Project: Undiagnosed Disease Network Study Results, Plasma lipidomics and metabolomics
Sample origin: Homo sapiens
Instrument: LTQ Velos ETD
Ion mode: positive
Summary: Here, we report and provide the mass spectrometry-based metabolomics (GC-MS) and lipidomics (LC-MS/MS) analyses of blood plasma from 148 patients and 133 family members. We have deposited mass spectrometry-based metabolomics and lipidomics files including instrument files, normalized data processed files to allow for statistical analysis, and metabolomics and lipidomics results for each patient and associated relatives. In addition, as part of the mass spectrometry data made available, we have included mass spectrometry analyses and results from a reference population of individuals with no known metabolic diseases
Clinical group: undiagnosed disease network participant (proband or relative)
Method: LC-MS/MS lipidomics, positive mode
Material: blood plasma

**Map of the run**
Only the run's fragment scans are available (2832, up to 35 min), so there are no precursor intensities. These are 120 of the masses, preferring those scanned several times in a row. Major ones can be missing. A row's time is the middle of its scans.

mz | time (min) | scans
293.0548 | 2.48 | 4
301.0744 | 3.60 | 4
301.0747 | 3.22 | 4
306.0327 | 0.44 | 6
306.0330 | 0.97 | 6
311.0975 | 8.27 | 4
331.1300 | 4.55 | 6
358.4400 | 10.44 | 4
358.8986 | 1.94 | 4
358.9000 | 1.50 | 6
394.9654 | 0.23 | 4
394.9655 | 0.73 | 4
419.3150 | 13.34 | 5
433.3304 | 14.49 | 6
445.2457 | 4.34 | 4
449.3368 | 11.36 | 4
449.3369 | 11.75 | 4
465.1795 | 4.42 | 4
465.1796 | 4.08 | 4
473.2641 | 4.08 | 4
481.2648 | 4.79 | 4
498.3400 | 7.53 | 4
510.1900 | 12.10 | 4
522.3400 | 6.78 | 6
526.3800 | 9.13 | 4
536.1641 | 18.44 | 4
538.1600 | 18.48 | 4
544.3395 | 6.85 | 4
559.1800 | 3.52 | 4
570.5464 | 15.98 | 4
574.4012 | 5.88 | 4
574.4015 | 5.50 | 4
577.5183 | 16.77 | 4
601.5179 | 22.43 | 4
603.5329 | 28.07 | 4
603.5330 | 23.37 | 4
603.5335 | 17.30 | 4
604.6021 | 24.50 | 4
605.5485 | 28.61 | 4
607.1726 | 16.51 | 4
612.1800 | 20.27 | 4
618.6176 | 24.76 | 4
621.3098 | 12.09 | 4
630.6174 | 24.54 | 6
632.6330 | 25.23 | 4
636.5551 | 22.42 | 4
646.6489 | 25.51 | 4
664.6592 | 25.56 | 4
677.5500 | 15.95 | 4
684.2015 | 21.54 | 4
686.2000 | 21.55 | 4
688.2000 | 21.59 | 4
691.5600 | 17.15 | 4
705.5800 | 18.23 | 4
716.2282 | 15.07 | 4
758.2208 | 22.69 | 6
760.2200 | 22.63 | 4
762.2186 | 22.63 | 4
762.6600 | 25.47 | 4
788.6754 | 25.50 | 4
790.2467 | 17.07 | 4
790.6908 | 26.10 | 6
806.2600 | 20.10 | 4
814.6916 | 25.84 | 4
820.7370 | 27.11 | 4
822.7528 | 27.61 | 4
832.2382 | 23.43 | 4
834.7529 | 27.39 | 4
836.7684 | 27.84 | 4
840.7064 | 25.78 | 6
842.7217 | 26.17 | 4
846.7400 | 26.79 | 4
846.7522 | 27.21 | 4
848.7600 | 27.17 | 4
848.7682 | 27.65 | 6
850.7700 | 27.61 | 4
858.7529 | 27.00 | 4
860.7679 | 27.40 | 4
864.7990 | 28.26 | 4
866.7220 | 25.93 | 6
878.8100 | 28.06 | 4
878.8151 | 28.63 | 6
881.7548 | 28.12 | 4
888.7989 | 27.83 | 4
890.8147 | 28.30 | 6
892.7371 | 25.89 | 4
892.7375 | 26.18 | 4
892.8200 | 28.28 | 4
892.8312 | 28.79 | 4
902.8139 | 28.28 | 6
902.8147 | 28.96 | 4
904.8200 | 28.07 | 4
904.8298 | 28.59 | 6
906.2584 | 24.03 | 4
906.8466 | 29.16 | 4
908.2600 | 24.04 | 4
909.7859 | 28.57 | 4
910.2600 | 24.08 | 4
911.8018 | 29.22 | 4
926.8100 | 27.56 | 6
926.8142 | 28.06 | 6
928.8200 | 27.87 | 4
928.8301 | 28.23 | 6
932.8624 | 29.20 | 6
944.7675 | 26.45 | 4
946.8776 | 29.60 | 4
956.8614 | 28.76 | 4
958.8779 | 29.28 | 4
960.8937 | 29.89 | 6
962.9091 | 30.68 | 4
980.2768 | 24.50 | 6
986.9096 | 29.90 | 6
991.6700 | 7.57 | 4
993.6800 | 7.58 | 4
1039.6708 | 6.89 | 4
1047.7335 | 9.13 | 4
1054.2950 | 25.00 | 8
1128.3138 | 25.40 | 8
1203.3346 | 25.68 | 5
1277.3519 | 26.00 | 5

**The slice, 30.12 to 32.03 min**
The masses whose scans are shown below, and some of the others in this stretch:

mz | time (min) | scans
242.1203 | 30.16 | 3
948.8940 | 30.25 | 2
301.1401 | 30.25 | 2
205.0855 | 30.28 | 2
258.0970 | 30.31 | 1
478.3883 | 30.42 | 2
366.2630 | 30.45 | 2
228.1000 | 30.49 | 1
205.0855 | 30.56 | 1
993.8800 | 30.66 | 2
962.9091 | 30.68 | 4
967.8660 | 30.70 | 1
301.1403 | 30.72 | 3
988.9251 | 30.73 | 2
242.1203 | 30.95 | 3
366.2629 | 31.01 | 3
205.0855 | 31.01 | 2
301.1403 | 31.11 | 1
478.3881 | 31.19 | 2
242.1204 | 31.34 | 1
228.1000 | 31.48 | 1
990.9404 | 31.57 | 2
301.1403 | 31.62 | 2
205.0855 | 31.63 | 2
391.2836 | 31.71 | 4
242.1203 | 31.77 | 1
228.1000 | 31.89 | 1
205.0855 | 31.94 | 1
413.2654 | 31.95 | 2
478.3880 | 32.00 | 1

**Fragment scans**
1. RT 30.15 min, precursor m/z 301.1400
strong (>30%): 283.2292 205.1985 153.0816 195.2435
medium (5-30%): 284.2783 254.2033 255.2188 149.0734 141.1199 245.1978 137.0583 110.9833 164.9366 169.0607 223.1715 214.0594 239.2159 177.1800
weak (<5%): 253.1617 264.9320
Ion formula probably C16H22NaO4+. A better scan would help confirm this. Much of the strong signal is not assigned to this ion.

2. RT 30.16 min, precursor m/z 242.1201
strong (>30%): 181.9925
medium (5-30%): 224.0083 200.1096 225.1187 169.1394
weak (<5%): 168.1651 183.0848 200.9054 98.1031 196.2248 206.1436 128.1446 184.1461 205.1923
Ion formula probably C12H20NO2S+. A better scan would help confirm this. Much of the strong signal is not assigned to this ion.

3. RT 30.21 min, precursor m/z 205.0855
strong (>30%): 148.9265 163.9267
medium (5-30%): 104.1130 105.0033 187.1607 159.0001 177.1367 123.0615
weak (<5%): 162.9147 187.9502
Ion formula probably C12H13O3+. A better scan would help confirm this. Much of the strong signal is not assigned to this ion.

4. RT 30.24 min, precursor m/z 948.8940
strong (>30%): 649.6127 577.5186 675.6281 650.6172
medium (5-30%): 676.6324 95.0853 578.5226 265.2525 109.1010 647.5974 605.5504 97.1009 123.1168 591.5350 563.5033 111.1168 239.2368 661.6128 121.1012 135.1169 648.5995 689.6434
Lipid: TG 57:1 (C60H114O6, [M+NH4]+).
Fragment ions: 689.6434: C45H85O4+; 675.6281: C44H83O4+; 661.6128: C43H81O4+; 649.6127: C42H81O4+; 647.5974: C42H79O4+; 605.5504: C39H73O4+; 591.5350: C38H71O4+; 577.5186: C37H69O4+; 563.5033: C36H67O4+; 265.2525: C18H33O+; 239.2368: C16H31O+; 135.1169: C10H15+; 123.1168: C9H15+; 121.1012: C9H13+; 111.1168: C8H15+; 109.1010: C8H13+; 97.1009: C7H13+; 95.0853: C7H11+

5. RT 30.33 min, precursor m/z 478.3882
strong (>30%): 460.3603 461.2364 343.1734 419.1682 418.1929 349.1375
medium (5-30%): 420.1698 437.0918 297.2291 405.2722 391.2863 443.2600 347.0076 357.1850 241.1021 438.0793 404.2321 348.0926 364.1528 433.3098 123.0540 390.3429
Ion formula probably C29H52NO4+. Much of the strong signal is not assigned to this ion.

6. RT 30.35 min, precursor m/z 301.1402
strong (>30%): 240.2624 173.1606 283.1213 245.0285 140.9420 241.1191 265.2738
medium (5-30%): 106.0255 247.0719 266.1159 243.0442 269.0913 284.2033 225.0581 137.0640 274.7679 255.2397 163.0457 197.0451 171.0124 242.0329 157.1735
Ion formula probably C16H22NaO4+. A better scan would help confirm this. Much of the strong signal is not assigned to this ion.

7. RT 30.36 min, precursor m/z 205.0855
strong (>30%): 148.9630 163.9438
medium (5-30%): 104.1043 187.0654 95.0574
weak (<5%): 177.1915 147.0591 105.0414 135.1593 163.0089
Ion formula probably C12H13O3+. A better scan would help confirm this. Much of the strong signal is not assigned to this ion.

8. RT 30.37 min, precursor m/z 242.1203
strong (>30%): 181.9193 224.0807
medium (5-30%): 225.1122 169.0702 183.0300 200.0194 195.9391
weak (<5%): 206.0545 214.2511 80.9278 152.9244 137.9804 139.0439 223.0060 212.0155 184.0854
Ion formula probably C12H20NO2S+. A better scan would help confirm this. Much of the strong signal is not assigned to this ion.

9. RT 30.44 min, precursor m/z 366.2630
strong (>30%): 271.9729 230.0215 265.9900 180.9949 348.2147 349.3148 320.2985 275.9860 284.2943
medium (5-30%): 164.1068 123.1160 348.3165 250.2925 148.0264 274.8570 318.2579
Ion formula probably C21H36NO4+. A better scan would help confirm this.

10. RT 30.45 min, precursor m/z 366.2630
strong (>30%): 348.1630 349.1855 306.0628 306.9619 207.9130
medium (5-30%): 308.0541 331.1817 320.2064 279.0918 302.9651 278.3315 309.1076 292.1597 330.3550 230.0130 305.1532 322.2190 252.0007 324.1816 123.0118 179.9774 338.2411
Ion formula probably C21H36NO4+. Much of the strong signal is not assigned to this ion.

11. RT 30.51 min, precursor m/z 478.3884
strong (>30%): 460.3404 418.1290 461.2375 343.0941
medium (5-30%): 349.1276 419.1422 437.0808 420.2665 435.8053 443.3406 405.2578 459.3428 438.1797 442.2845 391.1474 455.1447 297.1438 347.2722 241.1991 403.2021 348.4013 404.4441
Ion formula probably C29H52NO4+. A better scan would help confirm this. Much of the strong signal is not assigned to this ion.

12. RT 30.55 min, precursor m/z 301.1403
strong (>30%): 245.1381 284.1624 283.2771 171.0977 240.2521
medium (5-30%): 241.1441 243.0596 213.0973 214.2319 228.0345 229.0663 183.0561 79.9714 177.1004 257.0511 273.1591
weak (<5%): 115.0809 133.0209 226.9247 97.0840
Ion formula probably C16H22NaO4+. A better scan would help confirm this. Much of the strong signal is not assigned to this ion.

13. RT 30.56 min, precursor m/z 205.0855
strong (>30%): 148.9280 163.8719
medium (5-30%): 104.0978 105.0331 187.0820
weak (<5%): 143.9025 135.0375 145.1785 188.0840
Ion formula probably C12H13O3+. A better scan would help confirm this. Much of the strong signal is not assigned to this ion.

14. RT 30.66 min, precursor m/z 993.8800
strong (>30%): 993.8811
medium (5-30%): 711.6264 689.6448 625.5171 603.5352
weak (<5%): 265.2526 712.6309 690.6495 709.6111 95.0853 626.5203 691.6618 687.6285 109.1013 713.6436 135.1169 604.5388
Ion formula probably C63H118NaO6+.
Fragment ions: 993.8811: C63H118NaO6+ precursor; 709.6111: C45H82NaO4+; 691.6618: C45H87O4+; 625.5171: C39H70NaO4+; 603.5352: C39H71O4+; 265.2526: C18H33O+; 135.1169: C10H15+; 109.1013: C8H13+; 95.0853: C7H11+

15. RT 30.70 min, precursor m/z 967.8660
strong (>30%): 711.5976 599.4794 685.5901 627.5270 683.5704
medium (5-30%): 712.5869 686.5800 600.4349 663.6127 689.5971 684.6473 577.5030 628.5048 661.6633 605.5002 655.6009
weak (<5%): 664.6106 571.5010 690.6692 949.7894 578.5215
Composition C61H116NaO6+; not identified further. Another ion of the same compound would help confirm this. Much of the strong signal is not assigned to this ion.

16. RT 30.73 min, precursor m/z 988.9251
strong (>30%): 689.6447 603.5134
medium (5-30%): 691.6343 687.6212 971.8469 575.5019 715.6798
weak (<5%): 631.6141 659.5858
Ion formula probably C63H122NO6+.

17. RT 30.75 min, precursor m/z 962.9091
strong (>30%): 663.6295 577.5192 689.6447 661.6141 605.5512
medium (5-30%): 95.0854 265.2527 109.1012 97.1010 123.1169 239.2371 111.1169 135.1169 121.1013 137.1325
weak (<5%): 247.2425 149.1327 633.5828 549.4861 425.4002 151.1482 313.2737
triacylglycerol; TG 58:1; C61H116O6; [M+NH4]+.
Fragment ions: 689.6447: C45H85O4+; 663.6295: C43H83O4+; 661.6141: C43H81O4+; 605.5512: C39H73O4+; 577.5192: C37H69O4+; 265.2527: C18H33O+; 247.2425: C18H31+; 239.2371: C16H31O+; 137.1325: C10H17+; 135.1169: C10H15+; 123.1169: C9H15+; 121.1013: C9H13+; 111.1169: C8H15+; 109.1012: C8H13+; 97.1010: C7H13+; 95.0854: C7H11+

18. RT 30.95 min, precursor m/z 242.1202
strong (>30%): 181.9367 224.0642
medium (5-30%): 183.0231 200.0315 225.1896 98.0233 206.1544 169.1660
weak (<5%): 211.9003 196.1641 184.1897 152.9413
Ion formula probably C12H20NO2S+. A better scan would help confirm this. Much of the strong signal is not assigned to this ion.

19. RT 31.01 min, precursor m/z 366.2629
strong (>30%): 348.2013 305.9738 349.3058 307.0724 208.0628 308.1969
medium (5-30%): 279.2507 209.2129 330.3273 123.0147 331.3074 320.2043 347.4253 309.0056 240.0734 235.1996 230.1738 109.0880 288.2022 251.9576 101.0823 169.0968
Ion formula probably C21H36NO4+. Much of the strong signal is not assigned to this ion.

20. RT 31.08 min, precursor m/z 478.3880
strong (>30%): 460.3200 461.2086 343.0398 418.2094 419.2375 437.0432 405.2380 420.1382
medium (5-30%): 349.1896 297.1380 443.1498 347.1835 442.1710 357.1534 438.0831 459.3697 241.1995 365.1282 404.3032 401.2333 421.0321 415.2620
Ion formula probably C29H52NO4+. A better scan would help confirm this. Much of the strong signal is not assigned to this ion.

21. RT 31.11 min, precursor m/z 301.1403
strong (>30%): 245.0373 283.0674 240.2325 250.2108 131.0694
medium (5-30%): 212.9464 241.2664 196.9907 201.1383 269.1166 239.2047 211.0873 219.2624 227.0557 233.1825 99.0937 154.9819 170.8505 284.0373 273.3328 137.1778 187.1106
Ion formula probably C16H22NaO4+. A better scan would help confirm this. Much of the strong signal is not assigned to this ion.

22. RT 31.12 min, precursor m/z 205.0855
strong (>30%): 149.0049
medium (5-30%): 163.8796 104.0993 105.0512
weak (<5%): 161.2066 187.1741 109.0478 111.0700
Ion formula probably C12H13O3+. A better scan would help confirm this. Much of the strong signal is not assigned to this ion.

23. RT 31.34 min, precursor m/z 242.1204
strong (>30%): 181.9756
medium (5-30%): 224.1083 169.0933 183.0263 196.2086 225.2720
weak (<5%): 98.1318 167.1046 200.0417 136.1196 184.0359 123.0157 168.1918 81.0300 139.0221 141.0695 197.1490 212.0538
Ion formula probably C12H20NO2S+. A better scan would help confirm this. Much of the strong signal is not assigned to this ion.

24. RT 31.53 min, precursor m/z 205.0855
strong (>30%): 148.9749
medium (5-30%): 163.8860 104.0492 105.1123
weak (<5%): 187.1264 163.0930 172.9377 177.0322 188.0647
Ion formula probably C12H13O3+. A better scan would help confirm this. Much of the strong signal is not assigned to this ion.

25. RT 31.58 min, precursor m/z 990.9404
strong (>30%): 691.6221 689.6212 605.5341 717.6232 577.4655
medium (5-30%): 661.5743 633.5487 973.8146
Likely formula C63H120O6 ([M+NH4]+, ion C63H124NO6+). Much of the strong signal is not assigned to this ion.

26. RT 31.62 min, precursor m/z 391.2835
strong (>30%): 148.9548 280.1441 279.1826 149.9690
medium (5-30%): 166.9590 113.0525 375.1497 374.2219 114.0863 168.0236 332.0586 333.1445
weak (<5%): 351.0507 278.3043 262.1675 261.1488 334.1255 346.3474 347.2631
Ion formula probably C24H39O4+. A better scan would help confirm this. Much of the strong signal is not assigned to this ion.

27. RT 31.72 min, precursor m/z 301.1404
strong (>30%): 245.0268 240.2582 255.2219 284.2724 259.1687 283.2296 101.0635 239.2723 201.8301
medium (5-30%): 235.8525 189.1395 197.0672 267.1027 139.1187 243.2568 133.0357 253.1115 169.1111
Ion formula probably C16H22NaO4+. A better scan would help confirm this. Much of the strong signal is not assigned to this ion.

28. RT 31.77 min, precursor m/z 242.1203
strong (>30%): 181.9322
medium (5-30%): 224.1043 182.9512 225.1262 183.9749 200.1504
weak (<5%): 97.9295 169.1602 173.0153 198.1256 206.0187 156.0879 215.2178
Ion formula probably C12H20NO2S+. A better scan would help confirm this. Much of the strong signal is not assigned to this ion.

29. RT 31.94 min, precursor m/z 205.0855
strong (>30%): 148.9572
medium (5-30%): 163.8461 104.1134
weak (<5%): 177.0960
Ion formula probably C12H13O3+. A better scan would help confirm this. Much of the strong signal is not assigned to this ion.

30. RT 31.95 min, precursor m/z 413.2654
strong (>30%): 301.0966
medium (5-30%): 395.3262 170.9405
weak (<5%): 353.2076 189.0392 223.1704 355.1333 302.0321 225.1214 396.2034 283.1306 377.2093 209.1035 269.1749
Composition C24H38NaO4+; not identified further. Another ion of the same compound would help confirm this. Much of the strong signal is not assigned to this ion.

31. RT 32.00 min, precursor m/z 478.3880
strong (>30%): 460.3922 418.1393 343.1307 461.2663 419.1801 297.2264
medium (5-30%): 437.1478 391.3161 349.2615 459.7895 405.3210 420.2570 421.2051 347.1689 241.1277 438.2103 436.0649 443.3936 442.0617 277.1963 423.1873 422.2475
Ion formula probably C29H52NO4+. A better scan would help confirm this. Much of the strong signal is not assigned to this ion.

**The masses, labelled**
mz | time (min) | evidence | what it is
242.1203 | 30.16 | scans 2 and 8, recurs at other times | tentatively C12H20NO2S+ (the spectrum may be mixed) (perhaps background, or a peak's tail)
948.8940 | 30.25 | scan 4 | TG 57:1, C60H114O6 [M+NH4]+
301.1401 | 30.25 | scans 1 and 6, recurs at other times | tentatively C16H22NaO4+ (the spectrum may be mixed) (perhaps background, or a peak's tail)
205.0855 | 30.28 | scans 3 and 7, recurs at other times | tentatively C12H13O3+ (the spectrum may be mixed) (perhaps background, or a peak's tail)
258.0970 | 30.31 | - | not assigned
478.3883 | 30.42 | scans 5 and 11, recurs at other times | tentatively C29H52NO4+ (the spectrum may be mixed) (perhaps background, or a peak's tail)
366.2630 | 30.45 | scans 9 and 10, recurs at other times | tentatively C21H36NO4+ (perhaps background, or a peak's tail)
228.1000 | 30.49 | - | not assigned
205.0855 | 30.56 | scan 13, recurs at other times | tentatively C12H13O3+ (the spectrum may be mixed) (perhaps background, or a peak's tail)
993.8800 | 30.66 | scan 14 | tentatively C63H118NaO6+
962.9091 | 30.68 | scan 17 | TG 58:1, C61H116O6 [M+NH4]+
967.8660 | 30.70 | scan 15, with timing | probably [M+Na]+ of the molecule that gives 962.9091 (TG 58:1)
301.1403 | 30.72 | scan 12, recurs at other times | tentatively C16H22NaO4+ (the spectrum may be mixed) (perhaps background, or a peak's tail)
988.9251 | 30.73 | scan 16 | tentatively C63H122NO6+
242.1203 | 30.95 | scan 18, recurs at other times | tentatively C12H20NO2S+ (the spectrum may be mixed) (perhaps background, or a peak's tail)
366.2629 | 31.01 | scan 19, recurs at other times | tentatively C21H36NO4+ (the spectrum may be mixed) (perhaps background, or a peak's tail)
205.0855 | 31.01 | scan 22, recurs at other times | tentatively C12H13O3+ (the spectrum may be mixed) (perhaps background, or a peak's tail)
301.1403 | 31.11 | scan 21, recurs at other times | tentatively C16H22NaO4+ (the spectrum may be mixed) (perhaps background, or a peak's tail)
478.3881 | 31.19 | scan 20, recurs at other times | tentatively C29H52NO4+ (the spectrum may be mixed) (perhaps background, or a peak's tail)
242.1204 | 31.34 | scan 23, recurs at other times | tentatively C12H20NO2S+ (the spectrum may be mixed) (perhaps background, or a peak's tail)
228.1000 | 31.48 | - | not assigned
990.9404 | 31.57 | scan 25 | probably C63H120O6 [M+NH4]+ (the spectrum may be mixed)
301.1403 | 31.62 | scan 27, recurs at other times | tentatively C16H22NaO4+ (the spectrum may be mixed) (perhaps background, or a peak's tail)
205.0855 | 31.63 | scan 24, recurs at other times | tentatively C12H13O3+ (the spectrum may be mixed) (perhaps background, or a peak's tail)
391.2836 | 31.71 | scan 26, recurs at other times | tentatively C24H39O4+ (the spectrum may be mixed) (perhaps background, or a peak's tail)
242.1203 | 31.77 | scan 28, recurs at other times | tentatively C12H20NO2S+ (the spectrum may be mixed) (perhaps background, or a peak's tail)
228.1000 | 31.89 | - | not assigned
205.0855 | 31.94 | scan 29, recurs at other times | tentatively C12H13O3+ (the spectrum may be mixed) (perhaps background, or a peak's tail)
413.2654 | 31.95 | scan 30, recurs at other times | probably C24H38NaO4+ (the spectrum may be mixed) (perhaps background, or a peak's tail)
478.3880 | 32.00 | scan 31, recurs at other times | tentatively C29H52NO4+ (the spectrum may be mixed) (perhaps background, or a peak's tail)

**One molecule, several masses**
- At 30.68 min, 2 masses probably come from one molecule, TG 58:1 (C61H116O6): 962.9091 [M+NH4]+ and 967.8660 [M+Na]+.